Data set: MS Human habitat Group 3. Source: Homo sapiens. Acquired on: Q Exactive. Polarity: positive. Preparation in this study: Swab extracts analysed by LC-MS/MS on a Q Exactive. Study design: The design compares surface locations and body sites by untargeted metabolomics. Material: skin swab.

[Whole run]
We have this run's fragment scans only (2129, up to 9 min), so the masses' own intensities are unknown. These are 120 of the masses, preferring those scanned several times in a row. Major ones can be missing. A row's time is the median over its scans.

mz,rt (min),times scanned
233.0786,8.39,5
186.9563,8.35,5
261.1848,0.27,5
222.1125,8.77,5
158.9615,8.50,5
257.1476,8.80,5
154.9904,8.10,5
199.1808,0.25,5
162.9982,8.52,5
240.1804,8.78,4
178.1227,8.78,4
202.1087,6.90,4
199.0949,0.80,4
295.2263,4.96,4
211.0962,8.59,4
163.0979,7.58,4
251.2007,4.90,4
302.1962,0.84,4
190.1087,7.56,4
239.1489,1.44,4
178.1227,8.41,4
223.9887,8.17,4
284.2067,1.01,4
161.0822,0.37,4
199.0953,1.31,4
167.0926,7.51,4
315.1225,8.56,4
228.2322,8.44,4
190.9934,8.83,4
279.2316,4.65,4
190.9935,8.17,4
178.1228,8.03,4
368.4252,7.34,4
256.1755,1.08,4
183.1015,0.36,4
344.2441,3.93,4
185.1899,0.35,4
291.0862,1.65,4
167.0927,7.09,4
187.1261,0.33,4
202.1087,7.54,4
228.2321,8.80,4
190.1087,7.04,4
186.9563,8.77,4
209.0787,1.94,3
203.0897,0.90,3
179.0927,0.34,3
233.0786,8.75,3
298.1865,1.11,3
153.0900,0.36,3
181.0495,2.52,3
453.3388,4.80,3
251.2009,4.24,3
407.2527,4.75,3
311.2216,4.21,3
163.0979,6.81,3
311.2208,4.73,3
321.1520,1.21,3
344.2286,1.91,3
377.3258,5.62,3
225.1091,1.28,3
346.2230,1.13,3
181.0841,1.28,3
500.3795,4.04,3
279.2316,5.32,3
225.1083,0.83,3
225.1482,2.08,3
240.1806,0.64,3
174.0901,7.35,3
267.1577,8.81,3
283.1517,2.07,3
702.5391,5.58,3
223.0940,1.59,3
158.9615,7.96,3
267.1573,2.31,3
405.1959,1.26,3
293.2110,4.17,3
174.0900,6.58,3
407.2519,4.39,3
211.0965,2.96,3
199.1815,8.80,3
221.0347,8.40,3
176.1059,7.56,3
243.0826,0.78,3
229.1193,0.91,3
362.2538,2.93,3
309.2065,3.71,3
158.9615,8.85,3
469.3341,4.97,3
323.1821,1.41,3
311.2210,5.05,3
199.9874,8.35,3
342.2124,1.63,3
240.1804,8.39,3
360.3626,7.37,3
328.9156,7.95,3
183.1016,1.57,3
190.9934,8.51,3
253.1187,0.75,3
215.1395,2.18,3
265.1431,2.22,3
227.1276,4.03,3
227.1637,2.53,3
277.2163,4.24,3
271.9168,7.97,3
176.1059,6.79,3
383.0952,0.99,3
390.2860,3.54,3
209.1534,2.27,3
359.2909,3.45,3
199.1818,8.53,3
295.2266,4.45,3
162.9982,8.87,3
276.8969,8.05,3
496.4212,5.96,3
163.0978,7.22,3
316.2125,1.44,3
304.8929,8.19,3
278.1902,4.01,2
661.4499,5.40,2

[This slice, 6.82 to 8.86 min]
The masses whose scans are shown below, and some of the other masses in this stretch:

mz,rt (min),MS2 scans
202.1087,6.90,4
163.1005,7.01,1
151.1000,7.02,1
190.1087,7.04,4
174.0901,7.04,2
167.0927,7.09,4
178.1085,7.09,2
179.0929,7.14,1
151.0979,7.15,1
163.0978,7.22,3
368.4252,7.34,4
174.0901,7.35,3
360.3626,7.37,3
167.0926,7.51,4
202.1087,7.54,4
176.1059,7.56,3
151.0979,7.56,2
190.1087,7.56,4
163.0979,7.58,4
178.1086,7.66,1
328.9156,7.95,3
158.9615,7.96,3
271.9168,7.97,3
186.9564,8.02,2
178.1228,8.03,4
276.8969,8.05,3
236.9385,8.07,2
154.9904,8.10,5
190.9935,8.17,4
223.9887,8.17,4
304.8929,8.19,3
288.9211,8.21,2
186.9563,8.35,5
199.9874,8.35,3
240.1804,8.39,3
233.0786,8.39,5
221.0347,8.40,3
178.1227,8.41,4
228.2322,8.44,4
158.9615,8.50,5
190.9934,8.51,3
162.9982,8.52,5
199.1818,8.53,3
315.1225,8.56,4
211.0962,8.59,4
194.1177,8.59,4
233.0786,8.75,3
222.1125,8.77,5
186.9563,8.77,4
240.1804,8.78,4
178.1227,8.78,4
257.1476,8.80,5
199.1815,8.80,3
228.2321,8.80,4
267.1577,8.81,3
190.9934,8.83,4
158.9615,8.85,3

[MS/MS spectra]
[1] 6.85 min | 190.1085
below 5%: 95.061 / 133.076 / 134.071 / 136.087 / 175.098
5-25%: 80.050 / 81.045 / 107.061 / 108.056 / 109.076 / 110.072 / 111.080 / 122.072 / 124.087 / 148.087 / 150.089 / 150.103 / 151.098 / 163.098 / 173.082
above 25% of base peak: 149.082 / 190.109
Ion formula C9H12N5+; adduct and structure open. Estimated probability 0.97.
Annotated peaks:
190.109 C9H12N5+ precursor
173.082 C9H9N4+ loss of NH3
163.098 C8H11N4+ loss of HCN
151.098 C7H11N4+ loss of C2HN
150.103 C8H12N3+ loss of CN2
149.082 C7H9N4+ loss of C2H3N
148.087 C8H10N3+ loss of CH2N2
136.087 C7H10N3+ loss of C2H2N2
134.071 C7H8N3+ loss of C2H4N2
124.087 C6H10N3+ loss of C3H2N2
122.072 C6H8N3+ loss of C3H4N2
110.072 C5H8N3+ loss of C4H4N2
109.076 C6H9N2+ loss of C3H3N3
108.056 C5H6N3+ loss of C4H6N2
107.061 C6H7N2+ loss of C3H5N3
95.061 C5H7N2+ loss of C4H5N3
81.045 C4H5N2+ loss of C5H7N3
80.050 C5H6N+ loss of C4H6N4

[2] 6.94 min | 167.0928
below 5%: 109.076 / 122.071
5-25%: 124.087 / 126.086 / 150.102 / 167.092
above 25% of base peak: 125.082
Ion formula C7H11N4O+; adduct and structure open. Estimated probability 0.98. Likely class: Organonitrogen compounds.
Annotated peaks:
167.092 C7H11N4O+ precursor
125.082 C5H9N4+ loss of C2H2O
124.087 C6H10N3+ loss of HNCO
109.076 C6H9N2+ loss of CH2N2O

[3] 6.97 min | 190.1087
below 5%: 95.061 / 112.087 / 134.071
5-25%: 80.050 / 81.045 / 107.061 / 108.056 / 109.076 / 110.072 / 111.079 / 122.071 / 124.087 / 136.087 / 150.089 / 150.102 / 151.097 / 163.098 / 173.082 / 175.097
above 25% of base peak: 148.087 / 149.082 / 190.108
Ion formula C9H12N5+; adduct and structure open. Estimated probability 0.97.
Annotated peaks:
190.108 C9H12N5+ precursor
173.082 C9H9N4+ loss of NH3
163.098 C8H11N4+ loss of HCN
151.097 C7H11N4+ loss of C2HN
150.102 C8H12N3+ loss of CN2
149.082 C7H9N4+ loss of C2H3N
148.087 C8H10N3+ loss of CH2N2
136.087 C7H10N3+ loss of C2H2N2
134.071 C7H8N3+ loss of C2H4N2
124.087 C6H10N3+ loss of C3H2N2
122.071 C6H8N3+ loss of C3H4N2
112.087 C5H10N3+ loss of C4H2N2
110.072 C5H8N3+ loss of C4H4N2
109.076 C6H9N2+ loss of C3H3N3
108.056 C5H6N3+ loss of C4H6N2
107.061 C6H7N2+ loss of C3H5N3
95.061 C5H7N2+ loss of C4H5N3
81.045 C4H5N2+ loss of C5H7N3
80.050 C5H6N+ loss of C4H6N4

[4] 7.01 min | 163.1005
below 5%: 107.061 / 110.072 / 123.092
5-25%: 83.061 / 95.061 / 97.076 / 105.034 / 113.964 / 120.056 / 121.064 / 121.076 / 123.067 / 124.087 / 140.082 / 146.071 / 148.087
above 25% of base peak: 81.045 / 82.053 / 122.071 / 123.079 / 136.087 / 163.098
Ion formula C8H11N4+; adduct and structure open. Estimated probability 0.92.
Annotated peaks:
163.098 C8H11N4+ precursor
146.071 C8H8N3+ loss of NH3
136.087 C7H10N3+ loss of HCN
124.087 C6H10N3+ loss of C2HN
122.071 C6H8N3+ loss of C2H3N
121.076 C7H9N2+ loss of CH2N2
120.056 C6H6N3+ loss of C2H5N
110.072 C5H8N3+ loss of C3H3N
107.061 C6H7N2+ loss of C2H4N2
97.076 C5H9N2+ loss of C3H2N2
95.061 C5H7N2+ loss of C3H4N2
83.061 C4H7N2+ loss of C4H4N2
81.045 C4H5N2+ loss of C4H6N2

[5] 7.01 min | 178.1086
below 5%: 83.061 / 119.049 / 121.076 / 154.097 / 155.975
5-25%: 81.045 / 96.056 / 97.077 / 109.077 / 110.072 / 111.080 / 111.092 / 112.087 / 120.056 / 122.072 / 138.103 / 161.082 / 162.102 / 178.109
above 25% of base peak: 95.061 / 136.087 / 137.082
Ion formula C8H12N5+; adduct and structure open. Estimated probability 1.00.
Annotated peaks:
178.109 C8H12N5+ precursor
161.082 C8H9N4+ loss of NH3
138.103 C7H12N3+ loss of CN2
137.082 C6H9N4+ loss of C2H3N
136.087 C7H10N3+ loss of CH2N2
122.072 C6H8N3+ loss of C2H4N2
121.076 C7H9N2+ loss of CH3N3
120.056 C6H6N3+ loss of C2H6N2
112.087 C5H10N3+ loss of C3H2N2
111.092 C6H11N2+ loss of C2HN3
110.072 C5H8N3+ loss of C3H4N2
109.077 C6H9N2+ loss of C2H3N3
97.077 C5H9N2+ loss of C3H3N3
96.056 C4H6N3+ loss of C4H6N2
95.061 C5H7N2+ loss of C3H5N3
81.045 C4H5N2+ loss of C4H7N3

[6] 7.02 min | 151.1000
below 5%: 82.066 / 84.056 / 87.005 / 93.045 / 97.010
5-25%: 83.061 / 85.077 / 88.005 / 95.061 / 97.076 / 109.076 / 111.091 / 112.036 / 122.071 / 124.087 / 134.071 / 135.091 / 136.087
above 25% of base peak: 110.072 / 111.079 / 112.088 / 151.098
Ion formula C7H11N4+; adduct and structure open. Estimated probability 0.91.
Annotated peaks:
151.098 C7H11N4+ precursor
134.071 C7H8N3+ loss of NH3
124.087 C6H10N3+ loss of HCN
122.071 C6H8N3+ loss of CH3N
112.088 C5H10N3+ loss of C2HN
111.091 C6H11N2+ loss of CN2
110.072 C5H8N3+ loss of C2H3N
109.076 C6H9N2+ loss of CH2N2
97.076 C5H9N2+ loss of C2H2N2
95.061 C5H7N2+ loss of C2H4N2
93.045 C5H5N2+ loss of C2H6N2
85.077 C4H9N2+ loss of C3H2N2
84.056 C3H6N3+ loss of C4H5N
83.061 C4H7N2+ loss of C3H4N2
82.066 C5H8N+ loss of C2H3N3

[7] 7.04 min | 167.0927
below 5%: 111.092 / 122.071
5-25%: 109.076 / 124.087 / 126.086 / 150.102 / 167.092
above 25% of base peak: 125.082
Likely formula C7H10N4O ([M+H]+, ion C7H11N4O+). Estimated probability 0.95.
Annotated peaks:
167.092 C7H11N4O+ precursor
125.082 C5H9N4+ loss of C2H2O
124.087 C6H10N3+ loss of HNCO
109.076 C6H9N2+ loss of CH2N2O
Chance of each structure for C7H10N4O [M+H]+:
CC(=O)Nc1nc(C)nc(C)n1 (in silico) (0.06)
CC(=O)Nc1nnc(C)c(C)n1 (in silico) (0.05)
N-[6-(methylamino)pyrimidin-4-yl]acetamide, CNc1cc(NC(C)=O)ncn1 (0.04)
something else (0.85)

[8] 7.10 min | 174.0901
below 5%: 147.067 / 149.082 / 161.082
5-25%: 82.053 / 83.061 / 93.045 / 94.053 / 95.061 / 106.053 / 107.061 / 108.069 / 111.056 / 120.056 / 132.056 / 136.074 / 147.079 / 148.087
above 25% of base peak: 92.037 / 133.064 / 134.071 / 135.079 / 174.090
Small ions: 134.071 C7H8N3+, 132.056 C7H6N3+, 120.056 C6H6N3+, 107.061 C6H7N2+.

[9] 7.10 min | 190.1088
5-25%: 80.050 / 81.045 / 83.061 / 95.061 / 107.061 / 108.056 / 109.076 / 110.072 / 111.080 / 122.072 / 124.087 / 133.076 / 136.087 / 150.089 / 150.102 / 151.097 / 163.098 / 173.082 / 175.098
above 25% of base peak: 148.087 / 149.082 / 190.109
Ion formula C9H12N5+; adduct and structure open. Estimated probability 0.97.
Annotated peaks:
190.109 C9H12N5+ precursor
173.082 C9H9N4+ loss of NH3
163.098 C8H11N4+ loss of HCN
151.097 C7H11N4+ loss of C2HN
150.102 C8H12N3+ loss of CN2
149.082 C7H9N4+ loss of C2H3N
148.087 C8H10N3+ loss of CH2N2
136.087 C7H10N3+ loss of C2H2N2
124.087 C6H10N3+ loss of C3H2N2
122.072 C6H8N3+ loss of C3H4N2
110.072 C5H8N3+ loss of C4H4N2
109.076 C6H9N2+ loss of C3H3N3
108.056 C5H6N3+ loss of C4H6N2
107.061 C6H7N2+ loss of C3H5N3
95.061 C5H7N2+ loss of C4H5N3
83.061 C4H7N2+ loss of C5H5N3
81.045 C4H5N2+ loss of C5H7N3
80.050 C5H6N+ loss of C4H6N4

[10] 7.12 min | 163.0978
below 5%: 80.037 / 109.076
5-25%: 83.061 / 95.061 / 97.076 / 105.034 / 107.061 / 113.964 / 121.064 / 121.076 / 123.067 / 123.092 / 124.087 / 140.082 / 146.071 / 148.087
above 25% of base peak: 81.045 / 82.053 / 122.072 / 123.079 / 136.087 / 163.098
Ion formula C8H11N4+; adduct and structure open. Estimated probability 1.00.
Annotated peaks:
163.098 C8H11N4+ precursor
146.071 C8H8N3+ loss of NH3
136.087 C7H10N3+ loss of HCN
124.087 C6H10N3+ loss of C2HN
122.072 C6H8N3+ loss of C2H3N
121.076 C7H9N2+ loss of CH2N2
109.076 C6H9N2+ loss of C2H2N2
107.061 C6H7N2+ loss of C2H4N2
97.076 C5H9N2+ loss of C3H2N2
95.061 C5H7N2+ loss of C3H4N2
83.061 C4H7N2+ loss of C4H4N2
81.045 C4H5N2+ loss of C4H6N2

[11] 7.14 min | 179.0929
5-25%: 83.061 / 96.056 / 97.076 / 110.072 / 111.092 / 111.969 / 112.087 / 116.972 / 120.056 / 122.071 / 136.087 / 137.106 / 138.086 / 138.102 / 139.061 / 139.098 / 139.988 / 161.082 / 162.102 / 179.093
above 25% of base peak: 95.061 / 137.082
Ion formula C8H11N4O+; adduct and structure open. Estimated probability 0.96.
Annotated peaks:
179.093 C8H11N4O+ precursor
161.082 C8H9N4+ loss of H2O
139.061 C5H7N4O+ loss of C3H4
137.082 C6H9N4+ loss of C2H2O
136.087 C7H10N3+ loss of HNCO
122.071 C6H8N3+ loss of C2H3NO
120.056 C6H6N3+ loss of C2H5NO
112.087 C5H10N3+ loss of C3HNO
111.092 C6H11N2+ loss of C2N2O
110.072 C5H8N3+ loss of C3H3NO
97.076 C5H9N2+ loss of C3H2N2O
96.056 C4H6N3+ loss of C4H5NO
95.061 C5H7N2+ loss of C3H4N2O
83.061 C4H7N2+ loss of C4H4N2O

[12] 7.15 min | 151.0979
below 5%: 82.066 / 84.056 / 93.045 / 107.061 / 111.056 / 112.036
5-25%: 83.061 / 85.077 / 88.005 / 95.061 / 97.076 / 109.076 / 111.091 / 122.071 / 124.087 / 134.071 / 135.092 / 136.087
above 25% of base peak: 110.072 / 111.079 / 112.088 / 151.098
Ion formula C7H11N4+; adduct and structure open. Estimated probability 0.99.
Annotated peaks:
151.098 C7H11N4+ precursor
134.071 C7H8N3+ loss of NH3
124.087 C6H10N3+ loss of HCN
122.071 C6H8N3+ loss of CH3N
112.088 C5H10N3+ loss of C2HN
111.091 C6H11N2+ loss of CN2
110.072 C5H8N3+ loss of C2H3N
109.076 C6H9N2+ loss of CH2N2
97.076 C5H9N2+ loss of C2H2N2
95.061 C5H7N2+ loss of C2H4N2
85.077 C4H9N2+ loss of C3H2N2
84.056 C3H6N3+ loss of C4H5N
83.061 C4H7N2+ loss of C3H4N2

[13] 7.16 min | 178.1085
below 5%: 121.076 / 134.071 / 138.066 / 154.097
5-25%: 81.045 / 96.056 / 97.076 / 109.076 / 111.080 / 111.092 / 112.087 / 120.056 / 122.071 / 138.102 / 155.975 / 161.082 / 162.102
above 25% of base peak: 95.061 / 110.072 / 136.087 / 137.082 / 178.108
Ion formula C8H12N5+; adduct and structure open. Estimated probability 1.00.
Annotated peaks:
178.108 C8H12N5+ precursor
161.082 C8H9N4+ loss of NH3
138.102 C7H12N3+ loss of CN2
137.082 C6H9N4+ loss of C2H3N
136.087 C7H10N3+ loss of CH2N2
134.071 C7H8N3+ loss of CH4N2
122.071 C6H8N3+ loss of C2H4N2
121.076 C7H9N2+ loss of CH3N3
120.056 C6H6N3+ loss of C2H6N2
112.087 C5H10N3+ loss of C3H2N2
111.092 C6H11N2+ loss of C2HN3
110.072 C5H8N3+ loss of C3H4N2
109.076 C6H9N2+ loss of C2H3N3
97.076 C5H9N2+ loss of C3H3N3
96.056 C4H6N3+ loss of C4H6N2
95.061 C5H7N2+ loss of C3H5N3
81.045 C4H5N2+ loss of C4H7N3

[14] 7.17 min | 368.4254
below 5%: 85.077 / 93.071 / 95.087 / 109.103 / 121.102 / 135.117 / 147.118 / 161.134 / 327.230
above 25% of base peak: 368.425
Best ion formula, uncertain: C25H54N+. The call may need more than this one scan.

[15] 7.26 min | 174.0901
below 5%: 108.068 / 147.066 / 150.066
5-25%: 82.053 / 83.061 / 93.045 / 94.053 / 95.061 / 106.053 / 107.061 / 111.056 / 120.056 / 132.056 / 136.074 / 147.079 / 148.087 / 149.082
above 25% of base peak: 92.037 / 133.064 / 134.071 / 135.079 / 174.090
Small ions: 134.071 C7H8N3+, 132.056 C7H6N3+, 120.056 C6H6N3+, 107.061 C6H7N2+.

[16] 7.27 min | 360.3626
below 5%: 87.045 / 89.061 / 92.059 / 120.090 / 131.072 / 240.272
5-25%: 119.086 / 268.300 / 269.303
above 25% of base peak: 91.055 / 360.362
[M]+ of C25H46N; probably Cetalkonium, CCCCCCCCCCCCCCCC[N+](C)(C)Cc1ccccc1 or a near isomer. This scan alone may not settle the call. Estimated probability 0.89.
Annotated peaks:
360.362 C25H46N+ precursor
268.300 C18H38N+ loss of C7H8
119.086 C9H11+
91.055 C7H7+

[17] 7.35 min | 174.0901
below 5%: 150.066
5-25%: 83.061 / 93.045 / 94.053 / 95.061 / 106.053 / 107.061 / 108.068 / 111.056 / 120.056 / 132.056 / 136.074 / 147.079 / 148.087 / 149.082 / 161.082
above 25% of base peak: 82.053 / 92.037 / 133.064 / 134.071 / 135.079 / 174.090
Small ions: 134.071 C7H8N3+, 132.056 C7H6N3+, 120.056 C6H6N3+, 107.061 C6H7N2+.

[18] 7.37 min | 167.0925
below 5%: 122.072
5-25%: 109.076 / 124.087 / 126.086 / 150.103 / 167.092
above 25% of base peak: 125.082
Likely formula C7H10N4O ([M+H]+, ion C7H11N4O+). Estimated probability 0.95. Likely class: Organonitrogen compounds.
Annotated peaks:
167.092 C7H11N4O+ precursor
125.082 C5H9N4+ loss of C2H2O
124.087 C6H10N3+ loss of HNCO
109.076 C6H9N2+ loss of CH2N2O
Chance of each structure for C7H10N4O [M+H]+:
CC(=O)Nc1nc(C)nc(C)n1 (in silico) (0.06)
CC(=O)Nc1nnc(C)c(C)n1 (in silico) (0.05)
N-[6-(methylamino)pyrimidin-4-yl]acetamide, CNc1cc(NC(C)=O)ncn1 (0.04)
something else (0.85)

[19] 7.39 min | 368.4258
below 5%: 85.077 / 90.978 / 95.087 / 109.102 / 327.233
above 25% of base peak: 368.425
Best ion formula, uncertain: C25H54N+.

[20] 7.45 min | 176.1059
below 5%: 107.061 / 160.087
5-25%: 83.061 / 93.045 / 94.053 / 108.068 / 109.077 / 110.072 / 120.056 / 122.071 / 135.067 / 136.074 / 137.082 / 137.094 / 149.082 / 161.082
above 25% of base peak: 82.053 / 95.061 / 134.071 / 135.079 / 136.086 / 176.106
Small ions: 136.086 C7H10N3+, 134.071 C7H8N3+, 122.071 C6H8N3+, 120.056 C6H6N3+, 109.077 C6H9N2+.

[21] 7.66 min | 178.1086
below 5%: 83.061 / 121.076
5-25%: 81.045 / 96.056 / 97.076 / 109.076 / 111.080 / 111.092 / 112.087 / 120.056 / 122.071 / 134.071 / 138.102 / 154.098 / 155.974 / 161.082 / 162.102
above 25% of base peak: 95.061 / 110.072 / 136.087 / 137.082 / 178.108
Ion formula C8H12N5+; adduct and structure open. Estimated probability 1.00.
Annotated peaks:
178.108 C8H12N5+ precursor
161.082 C8H9N4+ loss of NH3
138.102 C7H12N3+ loss of CN2
137.082 C6H9N4+ loss of C2H3N
136.087 C7H10N3+ loss of CH2N2
134.071 C7H8N3+ loss of CH4N2
122.071 C6H8N3+ loss of C2H4N2
121.076 C7H9N2+ loss of CH3N3
120.056 C6H6N3+ loss of C2H6N2
112.087 C5H10N3+ loss of C3H2N2
111.092 C6H11N2+ loss of C2HN3
110.072 C5H8N3+ loss of C3H4N2
109.076 C6H9N2+ loss of C2H3N3
97.076 C5H9N2+ loss of C3H3N3
96.056 C4H6N3+ loss of C4H6N2
95.061 C5H7N2+ loss of C3H5N3
83.061 C4H7N2+ loss of C4H5N3
81.045 C4H5N2+ loss of C4H7N3

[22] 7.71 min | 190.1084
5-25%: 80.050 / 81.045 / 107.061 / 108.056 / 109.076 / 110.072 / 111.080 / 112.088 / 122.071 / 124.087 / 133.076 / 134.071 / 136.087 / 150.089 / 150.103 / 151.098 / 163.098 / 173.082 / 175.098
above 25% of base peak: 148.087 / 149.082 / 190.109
Ion formula C9H12N5+; adduct and structure open. Estimated probability 0.97.
Annotated peaks:
190.109 C9H12N5+ precursor
173.082 C9H9N4+ loss of NH3
163.098 C8H11N4+ loss of HCN
151.098 C7H11N4+ loss of C2HN
150.103 C8H12N3+ loss of CN2
150.089 C7H10N4+•
149.082 C7H9N4+ loss of C2H3N
148.087 C8H10N3+ loss of CH2N2
136.087 C7H10N3+ loss of C2H2N2
134.071 C7H8N3+ loss of C2H4N2
124.087 C6H10N3+ loss of C3H2N2
122.071 C6H8N3+ loss of C3H4N2
112.088 C5H10N3+ loss of C4H2N2
110.072 C5H8N3+ loss of C4H4N2
109.076 C6H9N2+ loss of C3H3N3
108.056 C5H6N3+ loss of C4H6N2
107.061 C6H7N2+ loss of C3H5N3
81.045 C4H5N2+ loss of C5H7N3
80.050 C5H6N+ loss of C4H6N4

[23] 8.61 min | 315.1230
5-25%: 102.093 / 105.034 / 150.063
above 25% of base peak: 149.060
[M+H]+ of C18H18O5; probably Diethylene glycol dibenzoate, O=C(OCCOCCOC(=O)c1ccccc1)c1ccccc1 or a near isomer. Estimated probability 0.89.
Annotated peaks:
149.060 C9H9O2+ loss of C9H10O3
105.034 C7H5O+
Chance of each structure for C18H18O5 [M+H]+:
Diethylene glycol dibenzoate, O=C(OCCOCCOC(=O)c1ccccc1)c1ccccc1 (0.42)
something else (0.58)

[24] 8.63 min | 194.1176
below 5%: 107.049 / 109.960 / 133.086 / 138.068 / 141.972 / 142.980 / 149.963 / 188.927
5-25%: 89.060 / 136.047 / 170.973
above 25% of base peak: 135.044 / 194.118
Ion formula C11H16NO2+; adduct and structure open. Estimated probability 0.99.
Annotated peaks:
194.118 C11H16NO2+ precursor
135.044 C8H7O2+ loss of C3H9N
107.049 C7H7O+ loss of C4H9NO

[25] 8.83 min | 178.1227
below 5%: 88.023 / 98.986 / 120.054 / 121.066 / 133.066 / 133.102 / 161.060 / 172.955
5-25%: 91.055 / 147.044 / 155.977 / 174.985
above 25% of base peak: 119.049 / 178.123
Ion formula C11H16NO+; adduct and structure open. Estimated probability 1.00.
Annotated peaks:
178.123 C11H16NO+ precursor
119.049 C8H7O+ loss of C3H9N
91.055 C7H7+ loss of C4H9NO

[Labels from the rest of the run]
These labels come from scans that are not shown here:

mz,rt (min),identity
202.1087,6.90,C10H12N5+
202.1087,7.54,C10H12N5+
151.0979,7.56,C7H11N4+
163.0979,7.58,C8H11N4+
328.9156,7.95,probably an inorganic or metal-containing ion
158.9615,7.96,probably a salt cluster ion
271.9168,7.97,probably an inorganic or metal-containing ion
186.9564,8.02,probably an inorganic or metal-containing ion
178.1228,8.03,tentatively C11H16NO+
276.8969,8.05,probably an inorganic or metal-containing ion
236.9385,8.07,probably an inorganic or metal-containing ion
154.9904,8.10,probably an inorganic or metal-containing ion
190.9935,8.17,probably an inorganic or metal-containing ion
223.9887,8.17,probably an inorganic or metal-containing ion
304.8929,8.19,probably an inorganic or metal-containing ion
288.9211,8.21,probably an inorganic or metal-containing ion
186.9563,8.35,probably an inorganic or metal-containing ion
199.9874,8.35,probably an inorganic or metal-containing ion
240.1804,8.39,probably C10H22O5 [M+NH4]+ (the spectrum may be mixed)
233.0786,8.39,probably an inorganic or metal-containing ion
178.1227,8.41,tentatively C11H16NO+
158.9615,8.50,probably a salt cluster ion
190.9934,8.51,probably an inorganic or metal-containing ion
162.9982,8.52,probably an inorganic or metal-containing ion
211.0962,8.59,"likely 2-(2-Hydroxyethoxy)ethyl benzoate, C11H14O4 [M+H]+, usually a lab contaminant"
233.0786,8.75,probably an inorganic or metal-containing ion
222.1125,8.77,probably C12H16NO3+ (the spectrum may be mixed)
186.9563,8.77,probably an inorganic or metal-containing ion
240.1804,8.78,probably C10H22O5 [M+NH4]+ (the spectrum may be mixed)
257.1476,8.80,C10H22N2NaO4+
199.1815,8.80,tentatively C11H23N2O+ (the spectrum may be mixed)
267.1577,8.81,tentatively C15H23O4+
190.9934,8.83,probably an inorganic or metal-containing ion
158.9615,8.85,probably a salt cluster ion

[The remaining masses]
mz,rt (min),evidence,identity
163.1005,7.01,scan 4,C8H11N4+
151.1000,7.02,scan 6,C7H11N4+
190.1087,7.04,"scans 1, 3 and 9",C9H12N5+
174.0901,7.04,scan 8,not assigned
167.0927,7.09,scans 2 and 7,probably C7H10N4O [M+H]+
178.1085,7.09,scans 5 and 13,C8H12N5+
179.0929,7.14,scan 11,C8H11N4O+
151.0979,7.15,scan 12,C7H11N4+
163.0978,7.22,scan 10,C8H11N4+
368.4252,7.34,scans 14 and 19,tentatively C25H54N+
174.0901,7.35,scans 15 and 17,not assigned
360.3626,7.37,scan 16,"likely Cetalkonium or an isomer, C25H46N [M]+, usually a lab contaminant"
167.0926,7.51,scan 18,probably C7H10N4O [M+H]+
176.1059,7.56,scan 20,not assigned
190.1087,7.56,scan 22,C9H12N5+
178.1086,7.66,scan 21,C8H12N5+
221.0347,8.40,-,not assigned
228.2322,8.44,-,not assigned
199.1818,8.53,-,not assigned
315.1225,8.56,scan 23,"likely Diethylene glycol dibenzoate or an isomer, C18H18O5 [M+H]+, usually a lab contaminant"
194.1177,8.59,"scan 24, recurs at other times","C11H16NO2+ (perhaps background, or a peak's tail)"
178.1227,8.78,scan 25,C11H16NO+
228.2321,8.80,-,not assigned